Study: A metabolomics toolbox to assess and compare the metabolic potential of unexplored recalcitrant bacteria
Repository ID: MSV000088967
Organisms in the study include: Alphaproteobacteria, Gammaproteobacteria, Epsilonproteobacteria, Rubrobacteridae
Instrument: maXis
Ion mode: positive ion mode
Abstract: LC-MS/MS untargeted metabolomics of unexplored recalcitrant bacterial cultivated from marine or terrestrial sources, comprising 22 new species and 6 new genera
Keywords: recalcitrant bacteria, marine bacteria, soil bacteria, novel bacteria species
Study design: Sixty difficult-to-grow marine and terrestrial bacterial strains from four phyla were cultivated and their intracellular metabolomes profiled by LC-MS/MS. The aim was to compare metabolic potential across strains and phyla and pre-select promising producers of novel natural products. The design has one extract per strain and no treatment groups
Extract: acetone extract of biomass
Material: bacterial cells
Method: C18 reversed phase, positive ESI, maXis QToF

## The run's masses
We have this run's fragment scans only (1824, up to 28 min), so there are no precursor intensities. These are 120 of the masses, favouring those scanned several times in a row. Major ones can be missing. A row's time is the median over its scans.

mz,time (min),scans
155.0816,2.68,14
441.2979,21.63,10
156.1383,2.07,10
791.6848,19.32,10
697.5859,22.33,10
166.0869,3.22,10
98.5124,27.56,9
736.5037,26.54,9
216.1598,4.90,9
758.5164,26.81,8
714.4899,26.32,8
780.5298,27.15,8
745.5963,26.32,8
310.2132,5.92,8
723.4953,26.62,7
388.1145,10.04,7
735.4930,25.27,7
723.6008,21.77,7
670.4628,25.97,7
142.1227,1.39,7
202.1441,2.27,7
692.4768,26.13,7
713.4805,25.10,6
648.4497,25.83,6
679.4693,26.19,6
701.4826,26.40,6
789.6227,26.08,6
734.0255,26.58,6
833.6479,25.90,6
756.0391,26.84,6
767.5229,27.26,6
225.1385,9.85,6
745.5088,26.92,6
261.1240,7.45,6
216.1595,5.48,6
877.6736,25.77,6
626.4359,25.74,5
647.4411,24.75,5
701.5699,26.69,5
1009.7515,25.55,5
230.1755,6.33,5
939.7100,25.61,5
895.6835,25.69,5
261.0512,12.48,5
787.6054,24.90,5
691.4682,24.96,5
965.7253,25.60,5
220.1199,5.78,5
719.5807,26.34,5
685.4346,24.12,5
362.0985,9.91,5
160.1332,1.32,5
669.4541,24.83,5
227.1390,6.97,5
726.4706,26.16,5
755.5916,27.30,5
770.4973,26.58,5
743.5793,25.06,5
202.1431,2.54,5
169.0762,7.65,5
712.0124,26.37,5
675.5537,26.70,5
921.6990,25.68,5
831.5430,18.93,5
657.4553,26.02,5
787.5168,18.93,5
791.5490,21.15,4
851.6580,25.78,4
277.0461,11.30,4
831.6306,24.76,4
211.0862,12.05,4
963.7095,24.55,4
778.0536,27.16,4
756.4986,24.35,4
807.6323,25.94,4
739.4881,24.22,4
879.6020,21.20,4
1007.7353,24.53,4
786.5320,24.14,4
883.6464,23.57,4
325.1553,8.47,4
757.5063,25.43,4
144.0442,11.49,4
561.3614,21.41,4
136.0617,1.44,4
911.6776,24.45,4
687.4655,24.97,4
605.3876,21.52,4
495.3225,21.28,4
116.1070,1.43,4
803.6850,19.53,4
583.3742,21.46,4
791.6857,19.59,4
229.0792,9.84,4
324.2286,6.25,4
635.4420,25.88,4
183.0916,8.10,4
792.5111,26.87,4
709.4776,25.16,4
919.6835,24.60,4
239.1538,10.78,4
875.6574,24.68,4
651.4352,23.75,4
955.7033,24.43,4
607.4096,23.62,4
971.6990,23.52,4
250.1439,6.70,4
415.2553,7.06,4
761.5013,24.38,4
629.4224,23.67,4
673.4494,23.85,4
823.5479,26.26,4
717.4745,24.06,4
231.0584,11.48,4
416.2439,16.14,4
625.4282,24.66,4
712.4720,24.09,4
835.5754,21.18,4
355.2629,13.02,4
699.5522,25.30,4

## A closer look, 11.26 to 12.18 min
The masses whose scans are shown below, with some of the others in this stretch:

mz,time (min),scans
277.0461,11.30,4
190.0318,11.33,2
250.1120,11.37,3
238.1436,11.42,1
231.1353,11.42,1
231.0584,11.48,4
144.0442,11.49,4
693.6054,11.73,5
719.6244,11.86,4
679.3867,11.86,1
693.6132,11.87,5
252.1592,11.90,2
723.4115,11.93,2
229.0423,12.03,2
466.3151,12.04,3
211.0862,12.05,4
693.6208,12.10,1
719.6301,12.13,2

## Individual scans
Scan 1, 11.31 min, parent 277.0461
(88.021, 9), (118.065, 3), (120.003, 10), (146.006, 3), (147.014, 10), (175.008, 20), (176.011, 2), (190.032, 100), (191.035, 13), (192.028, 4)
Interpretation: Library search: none. Candidate ion formulas, none certain: C13H13N2OS2+, score 0.85. If right, neutral C13H12N2OS2, [M+H]+. Assuming C13H13N2OS2+: fragment formulas: 190.032 C10H8NOS+, 88.021 C3H6NS+.

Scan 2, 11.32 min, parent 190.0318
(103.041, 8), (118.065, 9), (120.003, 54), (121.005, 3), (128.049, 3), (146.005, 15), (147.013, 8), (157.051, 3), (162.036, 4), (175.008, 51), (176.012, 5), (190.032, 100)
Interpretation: Best ion formula, uncertain: C10H8NOS+.
Peak assignments: 103.041 C7H5N+•; 118.065 C8H8N+; 120.003 C7H4S+•; 128.049 C9H6N+; 147.013 C8H5NS+•; 175.008 C9H5NOS+•; 190.032 C10H8NOS+ (precursor)

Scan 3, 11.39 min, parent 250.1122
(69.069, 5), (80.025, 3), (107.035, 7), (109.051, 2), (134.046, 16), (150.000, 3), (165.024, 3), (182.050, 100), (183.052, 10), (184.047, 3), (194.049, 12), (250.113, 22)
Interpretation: Ion C11H16N5S+, likely [M+H]+ of C11H15N5S; structure open.
Peak assignments: 69.069 C5H9+; 107.035 C4H3N4+; 134.046 C5H4N5+; 182.050 C6H8N5S+; 194.049 C7H8N5S+; 250.113 C11H16N5S+ (precursor)
Chance of each structure for C11H15N5S [M+H]+: 0.34 N-(3-methylbut-2-enyl)-2-methylsulfanyl-7H-purin-6-amine, CSc1nc(NCC=C(C)C)c2[nH]cnc2n1; 0.66 other

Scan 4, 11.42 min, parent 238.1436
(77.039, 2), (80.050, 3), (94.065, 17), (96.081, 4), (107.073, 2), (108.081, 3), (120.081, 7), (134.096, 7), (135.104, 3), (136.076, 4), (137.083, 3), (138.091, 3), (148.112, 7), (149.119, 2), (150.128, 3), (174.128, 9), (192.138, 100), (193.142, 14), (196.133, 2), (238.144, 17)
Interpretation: Ion C13H20NO3+, likely [M+H]+ of C13H19NO3; structure open.
Peak assignments: 94.065 C6H8N+; 120.081 C8H10N+; 134.096 C9H12N+; 148.112 C10H14N+; 174.128 C12H16N+; 192.138 C12H18NO+; 238.144 C13H20NO3+ (precursor)

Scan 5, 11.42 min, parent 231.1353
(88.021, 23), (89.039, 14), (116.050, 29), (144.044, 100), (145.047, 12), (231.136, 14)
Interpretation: Best ion formula, uncertain: C13H20NaO2+. This ion alone may not settle the call. Much of the strong signal is not assigned to this ion.

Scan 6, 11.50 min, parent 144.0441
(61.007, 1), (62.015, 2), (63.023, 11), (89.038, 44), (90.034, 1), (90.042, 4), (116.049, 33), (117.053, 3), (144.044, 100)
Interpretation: Ion formula C9H6NO+; adduct and structure open. Possibly formed in the source.
Peak assignments: 63.023 C5H3+; 89.038 C7H5+; 116.049 C8H6N+; 144.044 C9H6NO+ (precursor)

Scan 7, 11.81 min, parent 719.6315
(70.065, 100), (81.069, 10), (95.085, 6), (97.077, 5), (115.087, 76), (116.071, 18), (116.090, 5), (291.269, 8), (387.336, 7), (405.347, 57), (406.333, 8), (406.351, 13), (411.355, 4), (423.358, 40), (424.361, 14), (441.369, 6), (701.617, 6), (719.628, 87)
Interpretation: Ion C44H83N2O5+, likely [M+H]+ of C44H82N2O5; structure open.
Peak assignments: 70.065 C4H8N+; 81.069 C6H9+; 95.085 C7H11+; 97.077 C5H9N2+; 115.087 C5H11N2O+; 116.071 C5H10NO2+; 291.269 C20H35O+; 387.336 C25H43N2O+; 405.347 C25H45N2O2+; 406.333 C25H44NO3+; 423.358 C25H47N2O3+; 441.369 C25H49N2O4+; 701.617 C44H81N2O4+; 719.628 C44H83N2O5+ (precursor)
Chance of each structure for C44H82N2O5 [M+H]+: 0.13 CCCCCCCCC=CC(CCCCCCCCC(=O)NC(CCCN)C(=O)O)OC(=O)CCCCCCCC=CCCCCCCCCC; 0.06 CCCCCCCCC=CCCCCCCCC(CC(=O)NC(CCCN)C(=O)O)OC(=O)CCCCCCCC=CCCCCCCCCC (in silico); 0.81 other

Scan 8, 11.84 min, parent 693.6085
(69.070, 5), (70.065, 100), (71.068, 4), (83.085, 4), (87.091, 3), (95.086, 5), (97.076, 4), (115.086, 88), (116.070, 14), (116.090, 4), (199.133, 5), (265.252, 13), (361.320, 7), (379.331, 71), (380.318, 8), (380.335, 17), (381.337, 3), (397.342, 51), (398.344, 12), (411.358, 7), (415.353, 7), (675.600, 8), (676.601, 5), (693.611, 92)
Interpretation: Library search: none. No formula scored well. Low-mass fragments fit 116.070 C5H10NO2+, 115.086 C5H11N2O+, 70.065 C4H8N+. Possible markers: 70.065 (proline immonium).

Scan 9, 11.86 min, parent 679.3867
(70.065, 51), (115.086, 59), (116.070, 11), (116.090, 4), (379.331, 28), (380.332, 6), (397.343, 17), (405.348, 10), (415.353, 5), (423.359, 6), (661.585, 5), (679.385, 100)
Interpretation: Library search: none. No formula scored well. Low-mass fragments fit 116.070 C5H10NO2+, 115.086 C5H11N2O+, 70.065 C4H8N+. Possible markers: 70.065 (proline immonium).

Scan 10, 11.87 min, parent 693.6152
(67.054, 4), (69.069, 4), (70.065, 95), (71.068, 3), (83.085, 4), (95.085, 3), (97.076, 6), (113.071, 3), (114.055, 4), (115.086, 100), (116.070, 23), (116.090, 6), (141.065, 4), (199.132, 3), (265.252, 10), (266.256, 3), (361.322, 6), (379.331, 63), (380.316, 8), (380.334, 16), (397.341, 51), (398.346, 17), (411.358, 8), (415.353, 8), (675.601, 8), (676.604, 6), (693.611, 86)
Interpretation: Ion C42H81N2O5+, likely [M+H]+ of C42H80N2O5; structure open.
Peak assignments: 67.054 C5H7+; 69.069 C5H9+; 70.065 C4H8N+; 83.085 C6H11+; 97.076 C5H9N2+; 115.086 C5H11N2O+; 116.070 C5H10NO2+; 265.252 C18H33O+; 361.322 C23H41N2O+; 379.331 C23H43N2O2+; 380.316 C23H42NO3+; 397.341 C23H45N2O3+; 411.358 C24H47N2O3+; 415.353 C23H47N2O4+; 675.601 C42H79N2O4+; 693.611 C42H81N2O5+ (precursor)
Chance of each structure for C42H80N2O5 [M+H]+: 0.24 CCCCCCCCCCCCCCCC(CC(=O)NC(CCCN)C(=O)O)OC(=O)CCCCCCCCCC1CC1CCCCCC; 0.03 CCCCCCCCCC=CCCCCCCCC(=O)OC(CCCCCCCCC)CCCCCCCC(=O)NC(CCCN)C(=O)O; 0.03 CCCCCCCCC=CCCCCCCCCC(=O)OC(CCCCCCCCCCCCCCC)CC(=O)NC(CCCN)C(=O)O (in silico); 0.70 other

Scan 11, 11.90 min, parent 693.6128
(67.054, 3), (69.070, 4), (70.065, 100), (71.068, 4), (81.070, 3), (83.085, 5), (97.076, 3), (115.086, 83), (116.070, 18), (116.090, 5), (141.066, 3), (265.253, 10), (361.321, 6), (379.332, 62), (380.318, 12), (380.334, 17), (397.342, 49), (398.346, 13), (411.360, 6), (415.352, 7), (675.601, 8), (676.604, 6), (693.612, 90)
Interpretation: Ion C42H81N2O5+, likely [M+H]+ of C42H80N2O5; structure open.
Peak assignments: 69.070 C5H9+; 70.065 C4H8N+; 83.085 C6H11+; 115.086 C5H11N2O+; 116.070 C5H10NO2+; 265.253 C18H33O+; 361.321 C23H41N2O+; 379.332 C23H43N2O2+; 397.342 C23H45N2O3+; 411.360 C24H47N2O3+; 415.352 C23H47N2O4+; 675.601 C42H79N2O4+; 693.612 C42H81N2O5+ (precursor)
Chance of each structure for C42H80N2O5 [M+H]+: 0.24 CCCCCCCCCCCCCCCC(CC(=O)NC(CCCN)C(=O)O)OC(=O)CCCCCCCCCC1CC1CCCCCC; 0.03 CCCCCCCCCC=CCCCCCCCC(=O)OC(CCCCCCCCC)CCCCCCCC(=O)NC(CCCN)C(=O)O; 0.03 CCCCCCCCC=CCCCCCCCCC(=O)OC(CCCCCCCCCCCCCCC)CC(=O)NC(CCCN)C(=O)O (in silico); 0.70 other

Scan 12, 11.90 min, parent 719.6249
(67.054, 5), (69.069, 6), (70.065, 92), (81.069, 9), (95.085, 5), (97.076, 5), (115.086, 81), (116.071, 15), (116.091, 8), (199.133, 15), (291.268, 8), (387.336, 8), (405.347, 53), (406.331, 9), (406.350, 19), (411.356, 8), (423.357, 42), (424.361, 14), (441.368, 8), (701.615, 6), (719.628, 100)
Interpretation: Ion C44H83N2O5+, likely [M+H]+ of C44H82N2O5; structure open.
Peak assignments: 67.054 C5H7+; 69.069 C5H9+; 70.065 C4H8N+; 81.069 C6H9+; 95.085 C7H11+; 97.076 C5H9N2+; 115.086 C5H11N2O+; 116.071 C5H10NO2+; 199.133 C11H19O3+; 291.268 C20H35O+; 387.336 C25H43N2O+; 405.347 C25H45N2O2+; 406.331 C25H44NO3+; 411.356 C24H47N2O3+; 423.357 C25H47N2O3+; 441.368 C25H49N2O4+; 701.615 C44H81N2O4+; 719.628 C44H83N2O5+ (precursor)
Chance of each structure for C44H82N2O5 [M+H]+: 0.13 CCCCCCCCC=CC(CCCCCCCCC(=O)NC(CCCN)C(=O)O)OC(=O)CCCCCCCC=CCCCCCCCCC; 0.06 CCCCCCCCC=CCCCCCCCC(CC(=O)NC(CCCN)C(=O)O)OC(=O)CCCCCCCC=CCCCCCCCCC (in silico); 0.81 other

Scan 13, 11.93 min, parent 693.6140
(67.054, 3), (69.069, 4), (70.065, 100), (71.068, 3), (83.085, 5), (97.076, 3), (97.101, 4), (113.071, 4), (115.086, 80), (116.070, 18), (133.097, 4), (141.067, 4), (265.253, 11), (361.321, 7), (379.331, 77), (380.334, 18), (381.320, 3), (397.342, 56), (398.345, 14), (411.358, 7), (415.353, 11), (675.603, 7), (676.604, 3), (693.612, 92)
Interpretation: Ion C42H81N2O5+, likely [M+H]+ of C42H80N2O5; structure open.
Peak assignments: 69.069 C5H9+; 70.065 C4H8N+; 83.085 C6H11+; 115.086 C5H11N2O+; 116.070 C5H10NO2+; 265.253 C18H33O+; 361.321 C23H41N2O+; 379.331 C23H43N2O2+; 397.342 C23H45N2O3+; 411.358 C24H47N2O3+; 415.353 C23H47N2O4+; 675.603 C42H79N2O4+; 693.612 C42H81N2O5+ (precursor)

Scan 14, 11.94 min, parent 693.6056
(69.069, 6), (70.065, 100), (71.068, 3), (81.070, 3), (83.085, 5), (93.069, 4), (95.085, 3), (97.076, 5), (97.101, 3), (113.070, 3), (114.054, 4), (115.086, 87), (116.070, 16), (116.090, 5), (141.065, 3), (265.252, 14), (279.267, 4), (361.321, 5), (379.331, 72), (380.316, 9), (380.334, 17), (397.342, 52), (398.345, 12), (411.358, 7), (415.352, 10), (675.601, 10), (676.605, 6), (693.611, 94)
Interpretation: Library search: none. No formula scored well. Low-mass fragments fit 116.070 C5H10NO2+, 115.086 C5H11N2O+, 70.065 C4H8N+, 69.069 C5H9+. Possible markers: 70.065 (proline immonium).

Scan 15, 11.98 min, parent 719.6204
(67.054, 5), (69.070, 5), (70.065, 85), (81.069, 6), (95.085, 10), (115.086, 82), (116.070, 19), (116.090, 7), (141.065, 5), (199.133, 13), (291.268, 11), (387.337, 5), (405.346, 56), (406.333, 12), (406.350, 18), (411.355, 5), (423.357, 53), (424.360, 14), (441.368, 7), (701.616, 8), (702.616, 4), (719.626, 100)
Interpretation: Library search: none. No formula scored well. Low-mass fragments fit 141.065 C6H9N2O2+, 116.070 C5H10NO2+, 115.086 C5H11N2O+, 95.085 C7H11+, 81.069 C6H9+, 70.065 C4H8N+, 69.070 C5H9+, 67.054 C5H7+. Possible markers: 70.065 (proline immonium).

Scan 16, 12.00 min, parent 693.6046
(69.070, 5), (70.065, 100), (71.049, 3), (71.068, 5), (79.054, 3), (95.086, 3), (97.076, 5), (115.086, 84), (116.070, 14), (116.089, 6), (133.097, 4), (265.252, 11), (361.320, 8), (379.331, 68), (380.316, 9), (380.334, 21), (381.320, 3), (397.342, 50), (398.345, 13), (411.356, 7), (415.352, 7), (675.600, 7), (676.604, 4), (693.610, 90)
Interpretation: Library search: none. No formula scored well. Low-mass fragments fit 116.070 C5H10NO2+, 115.086 C5H11N2O+, 70.065 C4H8N+, 69.070 C5H9+. Possible markers: 70.065 (proline immonium).

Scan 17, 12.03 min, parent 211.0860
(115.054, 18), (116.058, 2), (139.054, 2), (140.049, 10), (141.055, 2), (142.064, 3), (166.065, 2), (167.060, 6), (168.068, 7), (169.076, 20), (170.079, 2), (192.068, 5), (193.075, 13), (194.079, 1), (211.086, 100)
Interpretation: [M+H]+ of C13H10N2O; a weak lead is 1-acetyl beta carboline, CC(=O)c1nccc2c1[nH]c1ccccc12 or something close to it.
Peak assignments: 115.054 C9H7+; 139.054 C11H7+; 140.049 C10H6N+; 142.064 C10H8N+; 166.065 C12H8N+; 167.060 C11H7N2+; 168.068 C11H8N2+•; 169.076 C11H9N2+; 192.068 C13H8N2+•; 193.075 C13H9N2+; 211.086 C13H11N2O+ (precursor)
Chance of each structure for C13H10N2O [M+H]+: 0.48 1-acetyl beta carboline, CC(=O)c1nccc2c1[nH]c1ccccc12; 0.06 1-(1H-perimidin-2-yl)ethanone, CC(=O)C1=Nc2cccc3cccc(c23)N1; 0.03 1-(9H-pyrido[3,4-b]indol-4-yl)ethanone, CC(=O)c1cncc2[nH]c3ccccc3c12; 0.43 other

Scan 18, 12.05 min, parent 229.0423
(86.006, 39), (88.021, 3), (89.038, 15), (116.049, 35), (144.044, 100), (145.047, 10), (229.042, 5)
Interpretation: Ion C12H9N2OS+, likely [M+H]+ of C12H8N2OS; structure open. Class: Indoles and derivatives.
Peak assignments: 86.006 C3H4NS+; 89.038 C7H5+; 116.049 C8H6N+; 144.044 C9H6NO+; 229.042 C12H9N2OS+ (precursor)

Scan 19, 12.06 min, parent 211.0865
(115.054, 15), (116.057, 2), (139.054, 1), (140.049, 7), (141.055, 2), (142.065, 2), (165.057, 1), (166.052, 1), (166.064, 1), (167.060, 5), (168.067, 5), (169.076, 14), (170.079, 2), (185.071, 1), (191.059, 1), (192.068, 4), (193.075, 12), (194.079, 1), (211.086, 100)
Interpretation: [M+H]+ of C13H10N2O; a weak lead is 1-acetyl beta carboline, CC(=O)c1nccc2c1[nH]c1ccccc12 or something close to it.
Peak assignments: 115.054 C9H7+; 139.054 C11H7+; 140.049 C10H6N+; 142.065 C10H8N+; 167.060 C11H7N2+; 168.067 C11H8N2+•; 169.076 C11H9N2+; 192.068 C13H8N2+•; 193.075 C13H9N2+; 211.086 C13H11N2O+ (precursor)
Chance of each structure for C13H10N2O [M+H]+: 0.48 1-acetyl beta carboline, CC(=O)c1nccc2c1[nH]c1ccccc12; 0.06 1-(1H-perimidin-2-yl)ethanone, CC(=O)C1=Nc2cccc3cccc(c23)N1; 0.03 1-(9H-pyrido[3,4-b]indol-4-yl)ethanone, CC(=O)c1cncc2[nH]c3ccccc3c12; 0.43 other

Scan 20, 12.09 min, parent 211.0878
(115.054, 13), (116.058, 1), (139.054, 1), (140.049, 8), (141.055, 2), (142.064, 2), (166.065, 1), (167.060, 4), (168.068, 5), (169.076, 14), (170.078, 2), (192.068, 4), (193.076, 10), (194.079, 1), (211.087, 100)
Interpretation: [M+H]+ of C13H10N2O; a weak lead is 1-acetyl beta carboline, CC(=O)c1nccc2c1[nH]c1ccccc12 or something close to it.
Peak assignments: 115.054 C9H7+; 139.054 C11H7+; 140.049 C10H6N+; 142.064 C10H8N+; 166.065 C12H8N+; 167.060 C11H7N2+; 168.068 C11H8N2+•; 169.076 C11H9N2+; 192.068 C13H8N2+•; 193.076 C13H9N2+; 211.087 C13H11N2O+ (precursor)
Chance of each structure for C13H10N2O [M+H]+: 0.48 1-acetyl beta carboline, CC(=O)c1nccc2c1[nH]c1ccccc12; 0.06 1-(1H-perimidin-2-yl)ethanone, CC(=O)C1=Nc2cccc3cccc(c23)N1; 0.03 1-(9H-pyrido[3,4-b]indol-4-yl)ethanone, CC(=O)c1cncc2[nH]c3ccccc3c12; 0.43 other

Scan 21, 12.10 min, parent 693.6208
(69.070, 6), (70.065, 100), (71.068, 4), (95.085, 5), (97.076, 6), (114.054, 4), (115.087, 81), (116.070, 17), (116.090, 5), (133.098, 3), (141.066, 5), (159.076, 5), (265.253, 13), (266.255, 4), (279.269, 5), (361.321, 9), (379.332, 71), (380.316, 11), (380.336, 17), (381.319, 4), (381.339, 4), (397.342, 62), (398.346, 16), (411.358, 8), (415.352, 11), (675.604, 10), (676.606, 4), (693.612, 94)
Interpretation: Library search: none. No formula scored well. Low-mass fragments fit 141.066 C6H9N2O2+, 116.070 C5H10NO2+, 115.087 C5H11N2O+, 97.076 C5H9N2+, 70.065 C4H8N+, 69.070 C5H9+. Possible markers: 70.065 (proline immonium).

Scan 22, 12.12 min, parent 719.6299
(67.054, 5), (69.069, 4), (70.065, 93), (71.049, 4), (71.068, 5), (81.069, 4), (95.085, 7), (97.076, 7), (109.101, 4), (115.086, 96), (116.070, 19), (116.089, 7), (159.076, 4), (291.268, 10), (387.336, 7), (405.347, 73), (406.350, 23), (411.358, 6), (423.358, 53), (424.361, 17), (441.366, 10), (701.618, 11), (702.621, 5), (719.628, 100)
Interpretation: Ion C44H83N2O5+, likely [M+H]+ of C44H82N2O5; structure open. Class: Carboxylic acids and derivatives.
Peak assignments: 67.054 C5H7+; 69.069 C5H9+; 70.065 C4H8N+; 71.049 C4H7O+; 81.069 C6H9+; 95.085 C7H11+; 97.076 C5H9N2+; 109.101 C8H13+; 115.086 C5H11N2O+; 116.070 C5H10NO2+; 159.076 C6H11N2O3+; 291.268 C20H35O+; 387.336 C25H43N2O+; 405.347 C25H45N2O2+; 411.358 C24H47N2O3+; 423.358 C25H47N2O3+; 441.366 C25H49N2O4+; 701.618 C44H81N2O4+; 719.628 C44H83N2O5+ (precursor)
Chance of each structure for C44H82N2O5 [M+H]+: 0.13 CCCCCCCCC=CC(CCCCCCCCC(=O)NC(CCCN)C(=O)O)OC(=O)CCCCCCCC=CCCCCCCCCC; 0.06 CCCCCCCCC=CCCCCCCCC(CC(=O)NC(CCCN)C(=O)O)OC(=O)CCCCCCCC=CCCCCCCCCC (in silico); 0.81 other

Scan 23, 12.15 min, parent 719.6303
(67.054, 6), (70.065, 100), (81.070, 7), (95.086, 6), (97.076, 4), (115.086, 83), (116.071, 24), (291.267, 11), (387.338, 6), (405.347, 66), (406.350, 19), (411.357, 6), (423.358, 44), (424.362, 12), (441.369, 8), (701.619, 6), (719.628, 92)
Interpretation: Ion C44H83N2O5+, likely [M+H]+ of C44H82N2O5; structure open.
Peak assignments: 67.054 C5H7+; 70.065 C4H8N+; 81.070 C6H9+; 95.086 C7H11+; 97.076 C5H9N2+; 115.086 C5H11N2O+; 116.071 C5H10NO2+; 291.267 C20H35O+; 387.338 C25H43N2O+; 405.347 C25H45N2O2+; 411.357 C24H47N2O3+; 423.358 C25H47N2O3+; 441.369 C25H49N2O4+; 701.619 C44H81N2O4+; 719.628 C44H83N2O5+ (precursor)
Chance of each structure for C44H82N2O5 [M+H]+: 0.13 CCCCCCCCC=CC(CCCCCCCCC(=O)NC(CCCN)C(=O)O)OC(=O)CCCCCCCC=CCCCCCCCCC; 0.06 CCCCCCCCC=CCCCCCCCC(CC(=O)NC(CCCN)C(=O)O)OC(=O)CCCCCCCC=CCCCCCCCCC (in silico); 0.81 other

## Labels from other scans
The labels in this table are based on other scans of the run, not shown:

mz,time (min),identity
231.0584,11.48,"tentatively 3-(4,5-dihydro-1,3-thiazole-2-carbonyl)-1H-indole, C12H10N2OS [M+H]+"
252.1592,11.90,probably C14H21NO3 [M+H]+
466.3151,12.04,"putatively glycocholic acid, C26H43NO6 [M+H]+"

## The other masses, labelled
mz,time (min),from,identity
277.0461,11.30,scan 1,no label
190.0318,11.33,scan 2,tentatively C10H8NOS+
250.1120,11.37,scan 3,probably C11H15N5S [M+H]+
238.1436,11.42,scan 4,probably C13H19NO3 [M+H]+
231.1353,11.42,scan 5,tentatively C13H20NaO2+ (the spectrum may be mixed)
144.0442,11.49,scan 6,C9H6NO+
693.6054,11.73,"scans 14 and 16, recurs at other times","no label (perhaps background, or a peak's tail)"
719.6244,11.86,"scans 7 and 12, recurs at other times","probably C44H82N2O5 [M+H]+ (perhaps background, or a peak's tail)"
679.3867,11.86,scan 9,no label
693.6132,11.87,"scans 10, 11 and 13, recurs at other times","probably C42H80N2O5 [M+H]+ (perhaps background, or a peak's tail)"
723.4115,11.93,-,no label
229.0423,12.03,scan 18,probably C12H8N2OS [M+H]+
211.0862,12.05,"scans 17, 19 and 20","tentatively 1-acetyl beta carboline or an isomer, C13H10N2O [M+H]+"
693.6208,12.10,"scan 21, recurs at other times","no label (perhaps background, or a peak's tail)"
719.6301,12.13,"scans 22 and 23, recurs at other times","probably C44H82N2O5 [M+H]+ (perhaps background, or a peak's tail)"